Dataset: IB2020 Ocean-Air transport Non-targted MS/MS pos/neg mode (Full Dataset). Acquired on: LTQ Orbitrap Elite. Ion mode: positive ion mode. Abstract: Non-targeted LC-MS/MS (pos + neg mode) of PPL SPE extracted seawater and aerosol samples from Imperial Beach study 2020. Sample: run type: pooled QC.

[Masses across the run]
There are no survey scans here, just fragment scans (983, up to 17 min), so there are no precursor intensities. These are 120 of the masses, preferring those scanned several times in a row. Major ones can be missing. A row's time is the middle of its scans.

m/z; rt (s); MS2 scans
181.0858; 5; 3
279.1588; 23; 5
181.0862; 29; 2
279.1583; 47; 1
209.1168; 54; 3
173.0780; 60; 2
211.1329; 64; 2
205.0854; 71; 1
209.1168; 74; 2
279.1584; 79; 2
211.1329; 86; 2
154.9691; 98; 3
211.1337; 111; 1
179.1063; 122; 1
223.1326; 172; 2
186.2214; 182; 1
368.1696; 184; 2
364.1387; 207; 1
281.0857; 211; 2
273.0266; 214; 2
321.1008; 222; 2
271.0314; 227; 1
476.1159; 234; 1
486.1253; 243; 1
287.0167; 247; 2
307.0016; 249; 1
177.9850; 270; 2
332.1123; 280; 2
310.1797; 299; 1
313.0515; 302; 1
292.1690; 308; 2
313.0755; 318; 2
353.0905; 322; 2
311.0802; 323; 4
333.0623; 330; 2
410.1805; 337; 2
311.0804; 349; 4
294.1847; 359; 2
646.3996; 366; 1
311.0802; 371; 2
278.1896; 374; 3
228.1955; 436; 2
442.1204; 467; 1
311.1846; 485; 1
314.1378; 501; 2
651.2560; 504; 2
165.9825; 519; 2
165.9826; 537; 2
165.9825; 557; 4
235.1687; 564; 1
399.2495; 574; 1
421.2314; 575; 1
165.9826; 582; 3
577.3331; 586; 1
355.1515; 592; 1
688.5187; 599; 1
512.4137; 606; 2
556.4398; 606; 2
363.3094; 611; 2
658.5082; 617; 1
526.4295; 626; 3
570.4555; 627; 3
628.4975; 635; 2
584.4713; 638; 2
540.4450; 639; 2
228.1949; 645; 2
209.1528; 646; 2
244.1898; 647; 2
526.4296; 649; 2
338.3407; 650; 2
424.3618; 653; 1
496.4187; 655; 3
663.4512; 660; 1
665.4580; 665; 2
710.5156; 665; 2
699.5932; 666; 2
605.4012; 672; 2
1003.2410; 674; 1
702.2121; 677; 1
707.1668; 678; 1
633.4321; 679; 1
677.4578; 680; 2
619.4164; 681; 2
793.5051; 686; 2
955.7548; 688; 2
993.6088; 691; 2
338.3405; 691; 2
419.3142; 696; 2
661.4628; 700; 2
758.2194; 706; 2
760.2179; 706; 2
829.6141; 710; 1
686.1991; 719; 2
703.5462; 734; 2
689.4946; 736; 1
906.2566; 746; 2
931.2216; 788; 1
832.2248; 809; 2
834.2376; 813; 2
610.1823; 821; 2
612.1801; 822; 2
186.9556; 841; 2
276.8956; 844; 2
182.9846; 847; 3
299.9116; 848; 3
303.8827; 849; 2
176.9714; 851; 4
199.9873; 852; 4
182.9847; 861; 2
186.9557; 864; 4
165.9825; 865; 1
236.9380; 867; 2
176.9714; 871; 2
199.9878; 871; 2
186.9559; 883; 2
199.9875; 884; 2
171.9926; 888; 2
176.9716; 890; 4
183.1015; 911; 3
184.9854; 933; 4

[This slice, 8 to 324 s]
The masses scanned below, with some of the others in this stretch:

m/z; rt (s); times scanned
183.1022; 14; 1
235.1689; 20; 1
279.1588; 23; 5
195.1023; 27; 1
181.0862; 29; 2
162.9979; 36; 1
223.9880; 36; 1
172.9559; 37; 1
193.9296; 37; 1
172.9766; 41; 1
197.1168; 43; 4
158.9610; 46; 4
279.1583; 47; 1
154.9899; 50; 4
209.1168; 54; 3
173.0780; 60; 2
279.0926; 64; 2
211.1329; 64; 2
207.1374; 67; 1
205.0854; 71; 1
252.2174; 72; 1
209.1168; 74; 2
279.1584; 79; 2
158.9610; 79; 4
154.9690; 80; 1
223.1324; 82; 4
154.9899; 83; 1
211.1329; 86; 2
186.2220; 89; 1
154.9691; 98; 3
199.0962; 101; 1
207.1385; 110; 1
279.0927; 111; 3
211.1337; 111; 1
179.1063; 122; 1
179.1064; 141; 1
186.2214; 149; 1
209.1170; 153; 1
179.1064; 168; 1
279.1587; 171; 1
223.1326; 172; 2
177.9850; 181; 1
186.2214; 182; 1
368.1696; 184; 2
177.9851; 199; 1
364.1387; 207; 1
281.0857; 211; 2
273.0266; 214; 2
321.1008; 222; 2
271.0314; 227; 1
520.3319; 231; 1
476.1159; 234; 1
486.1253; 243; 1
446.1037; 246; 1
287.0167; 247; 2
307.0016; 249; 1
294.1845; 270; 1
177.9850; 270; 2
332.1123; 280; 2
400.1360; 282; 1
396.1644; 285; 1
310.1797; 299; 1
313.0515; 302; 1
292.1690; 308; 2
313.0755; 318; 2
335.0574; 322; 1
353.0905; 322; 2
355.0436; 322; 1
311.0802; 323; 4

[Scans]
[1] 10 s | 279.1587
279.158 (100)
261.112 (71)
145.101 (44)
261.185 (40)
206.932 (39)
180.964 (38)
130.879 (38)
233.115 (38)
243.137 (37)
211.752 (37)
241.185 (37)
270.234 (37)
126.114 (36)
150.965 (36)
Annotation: Ion formula C16H23O4+; adduct and structure open. This scan alone may not settle the call.

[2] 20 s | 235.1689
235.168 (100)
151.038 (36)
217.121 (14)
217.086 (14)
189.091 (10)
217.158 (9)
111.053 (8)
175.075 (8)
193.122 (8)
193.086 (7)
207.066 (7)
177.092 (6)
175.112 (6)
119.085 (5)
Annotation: Ion formula C15H23O2+; adduct and structure open. This scan alone may not settle the call.

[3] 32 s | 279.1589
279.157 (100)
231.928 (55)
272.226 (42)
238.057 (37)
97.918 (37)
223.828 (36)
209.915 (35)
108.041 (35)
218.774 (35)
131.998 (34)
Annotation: Tentative composition C16H23O4+. This scan alone may not settle the call.

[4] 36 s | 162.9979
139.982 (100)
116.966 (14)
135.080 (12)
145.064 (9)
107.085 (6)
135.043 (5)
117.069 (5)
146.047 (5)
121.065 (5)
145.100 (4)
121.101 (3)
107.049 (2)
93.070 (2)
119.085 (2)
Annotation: Reads as inorganic or metal-containing ion. (p = 0.80)

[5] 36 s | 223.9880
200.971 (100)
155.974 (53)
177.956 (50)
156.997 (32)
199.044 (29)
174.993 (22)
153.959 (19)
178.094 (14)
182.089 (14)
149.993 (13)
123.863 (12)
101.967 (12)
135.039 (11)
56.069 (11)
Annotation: Reads as inorganic or metal-containing ion. (p = 0.80)

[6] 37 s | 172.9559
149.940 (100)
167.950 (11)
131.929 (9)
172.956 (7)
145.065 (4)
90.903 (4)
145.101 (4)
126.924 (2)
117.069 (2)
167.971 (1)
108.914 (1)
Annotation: Reads as inorganic or metal-containing ion. (p = 0.80)

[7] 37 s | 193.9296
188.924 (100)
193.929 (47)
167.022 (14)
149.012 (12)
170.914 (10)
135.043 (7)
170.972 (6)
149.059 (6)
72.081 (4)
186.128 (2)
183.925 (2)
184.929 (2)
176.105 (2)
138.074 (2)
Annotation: Reads as inorganic or metal-containing ion. (p = 0.80)

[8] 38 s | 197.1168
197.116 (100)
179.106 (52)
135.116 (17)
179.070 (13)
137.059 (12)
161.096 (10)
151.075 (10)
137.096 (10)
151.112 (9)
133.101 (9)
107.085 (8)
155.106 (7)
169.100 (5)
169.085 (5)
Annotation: [M+H]+ of C11H16O3; a weak lead is Loliolide, CC1(C)CC(O)CC2(C)OC(=O)C=C12 or something close to it. (p = 0.53).
Candidates for C11H16O3 [M+H]+, with the chance of each: Loliolide, CC1(C)CC(O)CC2(C)OC(=O)C=C12 (0.24); none of these (0.76)
Peak assignments: 107.085: C8H11+ (loss of C3H6O3); 133.101: C10H13+ (loss of CH2O2 + H2O); 135.116: C10H15+ (loss of CH2O3); 137.059: C8H9O2+ (loss of C3H8O); 137.096: C9H13O+ (loss of C2H4O2); 151.075: C9H11O2+ (loss of C2H6O); 151.112: C10H15O+ (loss of CH2O2); 155.106: C9H15O2+ (loss of C2H2O); 161.096: C11H13O+ (loss of 2 H2O); 169.085: C9H13O3+ (loss of C2H4); 179.106: C11H15O2+ (loss of H2O); 197.116: C11H17O3+ precursor

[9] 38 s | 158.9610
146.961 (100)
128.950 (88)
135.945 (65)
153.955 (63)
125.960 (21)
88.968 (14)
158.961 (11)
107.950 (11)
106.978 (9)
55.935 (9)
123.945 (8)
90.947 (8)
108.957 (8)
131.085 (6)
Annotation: Reads as inorganic or metal-containing ion. (p = 0.80)

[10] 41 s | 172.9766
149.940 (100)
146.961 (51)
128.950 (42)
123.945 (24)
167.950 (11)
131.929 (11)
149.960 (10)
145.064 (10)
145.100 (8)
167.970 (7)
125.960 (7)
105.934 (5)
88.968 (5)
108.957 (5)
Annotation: Reads as inorganic or metal-containing ion. (p = 0.80)

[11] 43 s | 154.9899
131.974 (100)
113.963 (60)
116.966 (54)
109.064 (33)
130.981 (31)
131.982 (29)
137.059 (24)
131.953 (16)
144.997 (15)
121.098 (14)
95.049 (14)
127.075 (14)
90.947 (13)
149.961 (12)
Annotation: Likely iron adduct ion: FeC4H7N2O+. This scan alone may not settle the call. (p = 0.94)

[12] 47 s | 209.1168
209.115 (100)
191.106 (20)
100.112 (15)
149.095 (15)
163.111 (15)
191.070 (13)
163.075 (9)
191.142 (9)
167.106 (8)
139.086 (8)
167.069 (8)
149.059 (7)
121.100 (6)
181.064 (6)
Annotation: Tentative composition C12H17O3+. (p = 0.81).
Peak assignments: 121.100: C9H13+ (loss of C3H4O3); 149.059: C9H9O2+ (loss of C3H8O); 149.095: C10H13O+ (loss of C2H4O2); 163.075: C10H11O2+ (loss of C2H6O); 163.111: C11H15O+ (loss of CH2O2); 167.069: C9H11O3+ (loss of C3H6); 167.106: C10H15O2+ (loss of C2H2O); 191.106: C12H15O2+ (loss of H2O); 209.115: C12H17O3+ precursor

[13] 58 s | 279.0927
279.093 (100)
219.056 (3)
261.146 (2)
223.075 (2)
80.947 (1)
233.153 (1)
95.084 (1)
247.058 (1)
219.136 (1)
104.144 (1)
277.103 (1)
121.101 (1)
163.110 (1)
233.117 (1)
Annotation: Tentative composition C18H16OP+. This spectrum alone may not be enough to confirm it.

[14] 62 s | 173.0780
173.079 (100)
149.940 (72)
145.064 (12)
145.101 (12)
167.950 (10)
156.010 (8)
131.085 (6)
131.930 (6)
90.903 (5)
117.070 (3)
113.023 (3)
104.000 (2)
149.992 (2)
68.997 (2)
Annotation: Tentative composition C6H14NaO4+.

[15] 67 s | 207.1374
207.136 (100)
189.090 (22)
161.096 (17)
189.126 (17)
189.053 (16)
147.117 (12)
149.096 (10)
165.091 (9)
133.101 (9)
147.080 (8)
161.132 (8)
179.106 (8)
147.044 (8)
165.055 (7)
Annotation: Ion C13H19O2+, likely [M+H]+ of C13H18O2; structure open. (p = 0.75).
Peak assignments: 133.101: C10H13+ (loss of C3H6O2); 147.080: C10H11O+ (loss of C3H8O); 147.117: C11H15+ (loss of C2H4O2); 149.096: C10H13O+ (loss of C3H6O); 161.096: C11H13O+ (loss of C2H6O); 161.132: C12H17+ (loss of CH2O2); 165.091: C10H13O2+ (loss of C3H6); 179.106: C11H15O2+ (loss of C2H4); 189.126: C13H17O+ (loss of H2O); 207.136: C13H19O2+ precursor

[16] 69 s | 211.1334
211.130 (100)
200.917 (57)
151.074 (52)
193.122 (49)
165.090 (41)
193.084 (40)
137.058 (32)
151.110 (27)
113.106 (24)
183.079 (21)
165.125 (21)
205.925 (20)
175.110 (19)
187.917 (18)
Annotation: Neutral losses: H2O to 193.122.

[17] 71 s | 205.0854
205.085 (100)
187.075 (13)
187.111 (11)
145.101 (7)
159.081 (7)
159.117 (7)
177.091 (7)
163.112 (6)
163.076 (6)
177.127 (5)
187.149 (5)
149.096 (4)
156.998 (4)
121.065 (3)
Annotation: Ion C12H13O3+, likely [M+H]+ of C12H12O3; structure open.

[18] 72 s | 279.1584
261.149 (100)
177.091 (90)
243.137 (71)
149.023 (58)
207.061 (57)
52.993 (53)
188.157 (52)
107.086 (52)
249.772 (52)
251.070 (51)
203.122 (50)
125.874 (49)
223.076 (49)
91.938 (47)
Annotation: Ion formula C16H23O4+; adduct and structure open.

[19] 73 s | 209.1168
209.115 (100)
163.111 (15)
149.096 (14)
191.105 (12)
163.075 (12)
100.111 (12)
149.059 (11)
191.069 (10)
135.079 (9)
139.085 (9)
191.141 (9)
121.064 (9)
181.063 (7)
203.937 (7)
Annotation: Tentative composition C12H17O3+. (p = 0.81).
Peak assignments: 121.064: C8H9O+ (loss of C4H8O2); 135.079: C9H11O+ (loss of C3H6O2); 149.059: C9H9O2+ (loss of C3H8O); 149.096: C10H13O+ (loss of C2H4O2); 163.075: C10H11O2+ (loss of C2H6O); 163.111: C11H15O+ (loss of CH2O2); 191.105: C12H15O2+ (loss of H2O); 209.115: C12H17O3+ precursor

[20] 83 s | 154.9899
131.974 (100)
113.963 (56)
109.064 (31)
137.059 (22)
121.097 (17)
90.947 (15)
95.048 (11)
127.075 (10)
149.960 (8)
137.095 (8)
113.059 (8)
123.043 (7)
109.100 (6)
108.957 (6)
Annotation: Reads as inorganic or metal-containing ion. (p = 0.80)

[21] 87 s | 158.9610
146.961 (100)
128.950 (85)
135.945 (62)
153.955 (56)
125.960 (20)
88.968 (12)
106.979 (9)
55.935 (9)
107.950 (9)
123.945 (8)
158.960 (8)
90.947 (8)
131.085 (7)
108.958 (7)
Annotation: Reads as inorganic or metal-containing ion. (p = 0.80)

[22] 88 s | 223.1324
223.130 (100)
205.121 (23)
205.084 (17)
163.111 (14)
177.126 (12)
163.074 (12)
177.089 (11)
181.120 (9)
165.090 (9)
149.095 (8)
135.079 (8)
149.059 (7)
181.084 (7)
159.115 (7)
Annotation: Neutral losses: H2O to 205.121, CH2O2 to 177.126, C2H6O to 177.089, C2H4O2 to 163.111.

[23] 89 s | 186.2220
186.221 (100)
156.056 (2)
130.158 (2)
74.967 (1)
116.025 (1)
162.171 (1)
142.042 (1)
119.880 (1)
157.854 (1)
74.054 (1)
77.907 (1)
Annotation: Tentative composition C12H28N+.

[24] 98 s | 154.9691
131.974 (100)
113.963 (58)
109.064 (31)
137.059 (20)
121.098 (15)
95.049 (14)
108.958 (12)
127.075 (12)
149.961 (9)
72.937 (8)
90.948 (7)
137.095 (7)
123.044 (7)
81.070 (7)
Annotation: Reads as inorganic or metal-containing ion. (p = 0.80)

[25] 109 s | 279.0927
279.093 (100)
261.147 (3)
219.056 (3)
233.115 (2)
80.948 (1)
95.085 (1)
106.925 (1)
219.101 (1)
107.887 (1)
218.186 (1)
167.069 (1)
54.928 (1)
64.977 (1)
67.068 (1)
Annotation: Tentative composition C18H16OP+. This spectrum alone may not be enough to confirm it.

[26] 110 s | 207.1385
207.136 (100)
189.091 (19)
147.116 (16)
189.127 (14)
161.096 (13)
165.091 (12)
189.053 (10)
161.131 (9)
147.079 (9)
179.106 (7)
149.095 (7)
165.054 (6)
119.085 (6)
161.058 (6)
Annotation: Ion formula C13H19O2+; adduct and structure open. (p = 1.00).
Peak assignments: 119.085: C9H11+ (loss of C4H8O2); 147.079: C10H11O+ (loss of C3H8O); 147.116: C11H15+ (loss of C2H4O2); 149.095: C10H13O+ (loss of C3H6O); 161.096: C11H13O+ (loss of C2H6O); 161.131: C12H17+ (loss of CH2O2); 165.091: C10H13O2+ (loss of C3H6); 179.106: C11H15O2+ (loss of C2H4); 189.127: C13H17O+ (loss of H2O); 207.136: C13H19O2+ precursor

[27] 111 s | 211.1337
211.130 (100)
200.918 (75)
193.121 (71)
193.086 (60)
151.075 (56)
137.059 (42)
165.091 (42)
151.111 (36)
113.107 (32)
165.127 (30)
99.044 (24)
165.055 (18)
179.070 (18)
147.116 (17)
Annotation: Neutral losses: CH2O2 to 165.127, C2H6O to 165.091, C2H4O2 to 151.111. Fragments with one fitting formula: 147.116 C11H15+, 99.044 C5H7O2+.

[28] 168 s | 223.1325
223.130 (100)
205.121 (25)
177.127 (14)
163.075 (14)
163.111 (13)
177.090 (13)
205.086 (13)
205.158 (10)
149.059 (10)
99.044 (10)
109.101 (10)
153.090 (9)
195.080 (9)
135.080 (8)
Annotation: Neutral losses: H2O to 205.121, CH2O2 to 177.127, C2H6O to 177.090, C2H4O2 to 163.111. Candidate ion formulas, none certain: C13H19O3+, score 0.89. Assuming C13H19O3+: peaks explained: 205.121 C13H17O2+, 177.127 C12H17O+, 177.090 C11H13O2+, 163.111 C11H15O+, 163.075 C10H11O2+, 153.090 C9H13O2+, 149.059 C9H9O2+, 135.080 C9H11O+, 109.101 C8H13+, 99.044 C5H7O2+.

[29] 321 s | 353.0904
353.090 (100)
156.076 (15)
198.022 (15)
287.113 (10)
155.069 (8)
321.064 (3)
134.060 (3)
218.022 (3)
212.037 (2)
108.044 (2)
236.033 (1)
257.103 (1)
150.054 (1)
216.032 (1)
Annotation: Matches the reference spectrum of N4-Acetylsulfadimethoxine. Formula C14H16N4O5S, ion [M+H]+, structure COc1cc(OC)nc(NS(=O)(=O)c2ccc(NC(C)=O)cc2)n1.
Peak assignments: 108.044: C6H6NO+; 134.060: C8H8NO+; 150.054: C8H8NO2+; 156.076: C6H10N3O2+; 198.022: C8H8NO3S+; 212.037: C9H10NO3S+; 218.022: C6H8N3O4S+; 257.103: C13H13N4O2+ (loss of CH4O3S); 287.113: C14H15N4O3+ (loss of H2O2S); 321.064: C13H13N4O4S+ (loss of CH4O); 353.090: C14H17N4O5S+ precursor

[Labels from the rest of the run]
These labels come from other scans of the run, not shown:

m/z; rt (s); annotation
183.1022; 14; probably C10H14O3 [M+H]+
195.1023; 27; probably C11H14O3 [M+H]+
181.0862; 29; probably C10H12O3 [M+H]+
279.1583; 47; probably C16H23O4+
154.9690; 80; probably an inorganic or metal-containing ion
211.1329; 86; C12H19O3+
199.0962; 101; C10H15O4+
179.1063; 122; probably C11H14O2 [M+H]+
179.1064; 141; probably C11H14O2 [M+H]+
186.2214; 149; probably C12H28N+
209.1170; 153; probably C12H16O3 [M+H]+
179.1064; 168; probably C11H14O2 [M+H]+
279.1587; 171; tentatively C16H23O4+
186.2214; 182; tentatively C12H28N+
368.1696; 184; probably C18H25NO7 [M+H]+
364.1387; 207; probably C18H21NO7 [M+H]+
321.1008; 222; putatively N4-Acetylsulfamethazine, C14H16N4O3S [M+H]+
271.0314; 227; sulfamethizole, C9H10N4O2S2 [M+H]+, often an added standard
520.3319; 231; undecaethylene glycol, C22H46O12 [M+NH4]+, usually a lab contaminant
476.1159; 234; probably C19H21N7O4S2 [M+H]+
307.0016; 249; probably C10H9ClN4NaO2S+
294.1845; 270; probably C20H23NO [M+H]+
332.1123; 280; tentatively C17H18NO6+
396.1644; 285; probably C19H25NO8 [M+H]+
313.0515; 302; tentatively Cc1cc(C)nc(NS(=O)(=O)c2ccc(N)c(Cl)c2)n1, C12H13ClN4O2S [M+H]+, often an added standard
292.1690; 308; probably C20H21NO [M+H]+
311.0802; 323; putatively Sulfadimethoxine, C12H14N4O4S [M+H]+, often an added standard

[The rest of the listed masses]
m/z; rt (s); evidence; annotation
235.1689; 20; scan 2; probably C15H23O2+
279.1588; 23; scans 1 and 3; probably C16H23O4+
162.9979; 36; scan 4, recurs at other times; probably an inorganic or metal-containing ion (perhaps background, or a peak's tail)
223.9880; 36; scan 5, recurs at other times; probably an inorganic or metal-containing ion (perhaps background, or a peak's tail)
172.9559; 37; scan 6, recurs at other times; probably an inorganic or metal-containing ion (perhaps background, or a peak's tail)
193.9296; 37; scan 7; probably an inorganic or metal-containing ion
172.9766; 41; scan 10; probably an inorganic or metal-containing ion
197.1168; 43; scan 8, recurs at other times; tentatively Loliolide or an isomer, C11H16O3 [M+H]+ (perhaps background, or a peak's tail)
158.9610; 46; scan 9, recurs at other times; probably an inorganic or metal-containing ion (perhaps background, or a peak's tail)
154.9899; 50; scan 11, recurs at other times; probably an iron adduct ion (perhaps background, or a peak's tail)
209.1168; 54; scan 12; tentatively C12H17O3+
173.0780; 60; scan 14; tentatively C6H14NaO4+
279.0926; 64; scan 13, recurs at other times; tentatively C18H16OP+ (perhaps background, or a peak's tail)
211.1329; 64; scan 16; unassigned
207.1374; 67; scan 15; probably C13H18O2 [M+H]+
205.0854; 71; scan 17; probably C12H12O3 [M+H]+
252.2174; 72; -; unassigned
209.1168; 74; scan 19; tentatively C12H17O3+
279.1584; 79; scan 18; probably C16H23O4+
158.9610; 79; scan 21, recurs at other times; probably an inorganic or metal-containing ion (perhaps background, or a peak's tail)
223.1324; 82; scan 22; unassigned
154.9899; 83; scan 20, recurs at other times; probably an inorganic or metal-containing ion (perhaps background, or a peak's tail)
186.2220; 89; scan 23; tentatively C12H28N+
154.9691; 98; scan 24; probably an inorganic or metal-containing ion
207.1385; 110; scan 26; C13H19O2+
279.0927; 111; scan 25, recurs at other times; tentatively C18H16OP+ (perhaps background, or a peak's tail)
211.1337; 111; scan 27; unassigned
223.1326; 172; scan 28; unassigned
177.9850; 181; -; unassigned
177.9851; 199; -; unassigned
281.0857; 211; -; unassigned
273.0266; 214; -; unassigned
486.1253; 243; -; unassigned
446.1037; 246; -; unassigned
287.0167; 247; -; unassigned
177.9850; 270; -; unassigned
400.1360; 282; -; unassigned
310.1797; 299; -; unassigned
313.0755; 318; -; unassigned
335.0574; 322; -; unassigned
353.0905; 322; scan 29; putatively N4-Acetylsulfadimethoxine, C14H16N4O5S [M+H]+
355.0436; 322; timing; probably [M+2Na-H]+ of the molecule that gives 311.0802 (putatively Sulfadimethoxine), often an added standard

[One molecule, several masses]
- At 323 s, 2 masses probably come from one molecule, putatively Sulfadimethoxine (C12H14N4O4S), often an added standard: 311.0802 [M+H]+ and 355.0436 [M+2Na-H]+.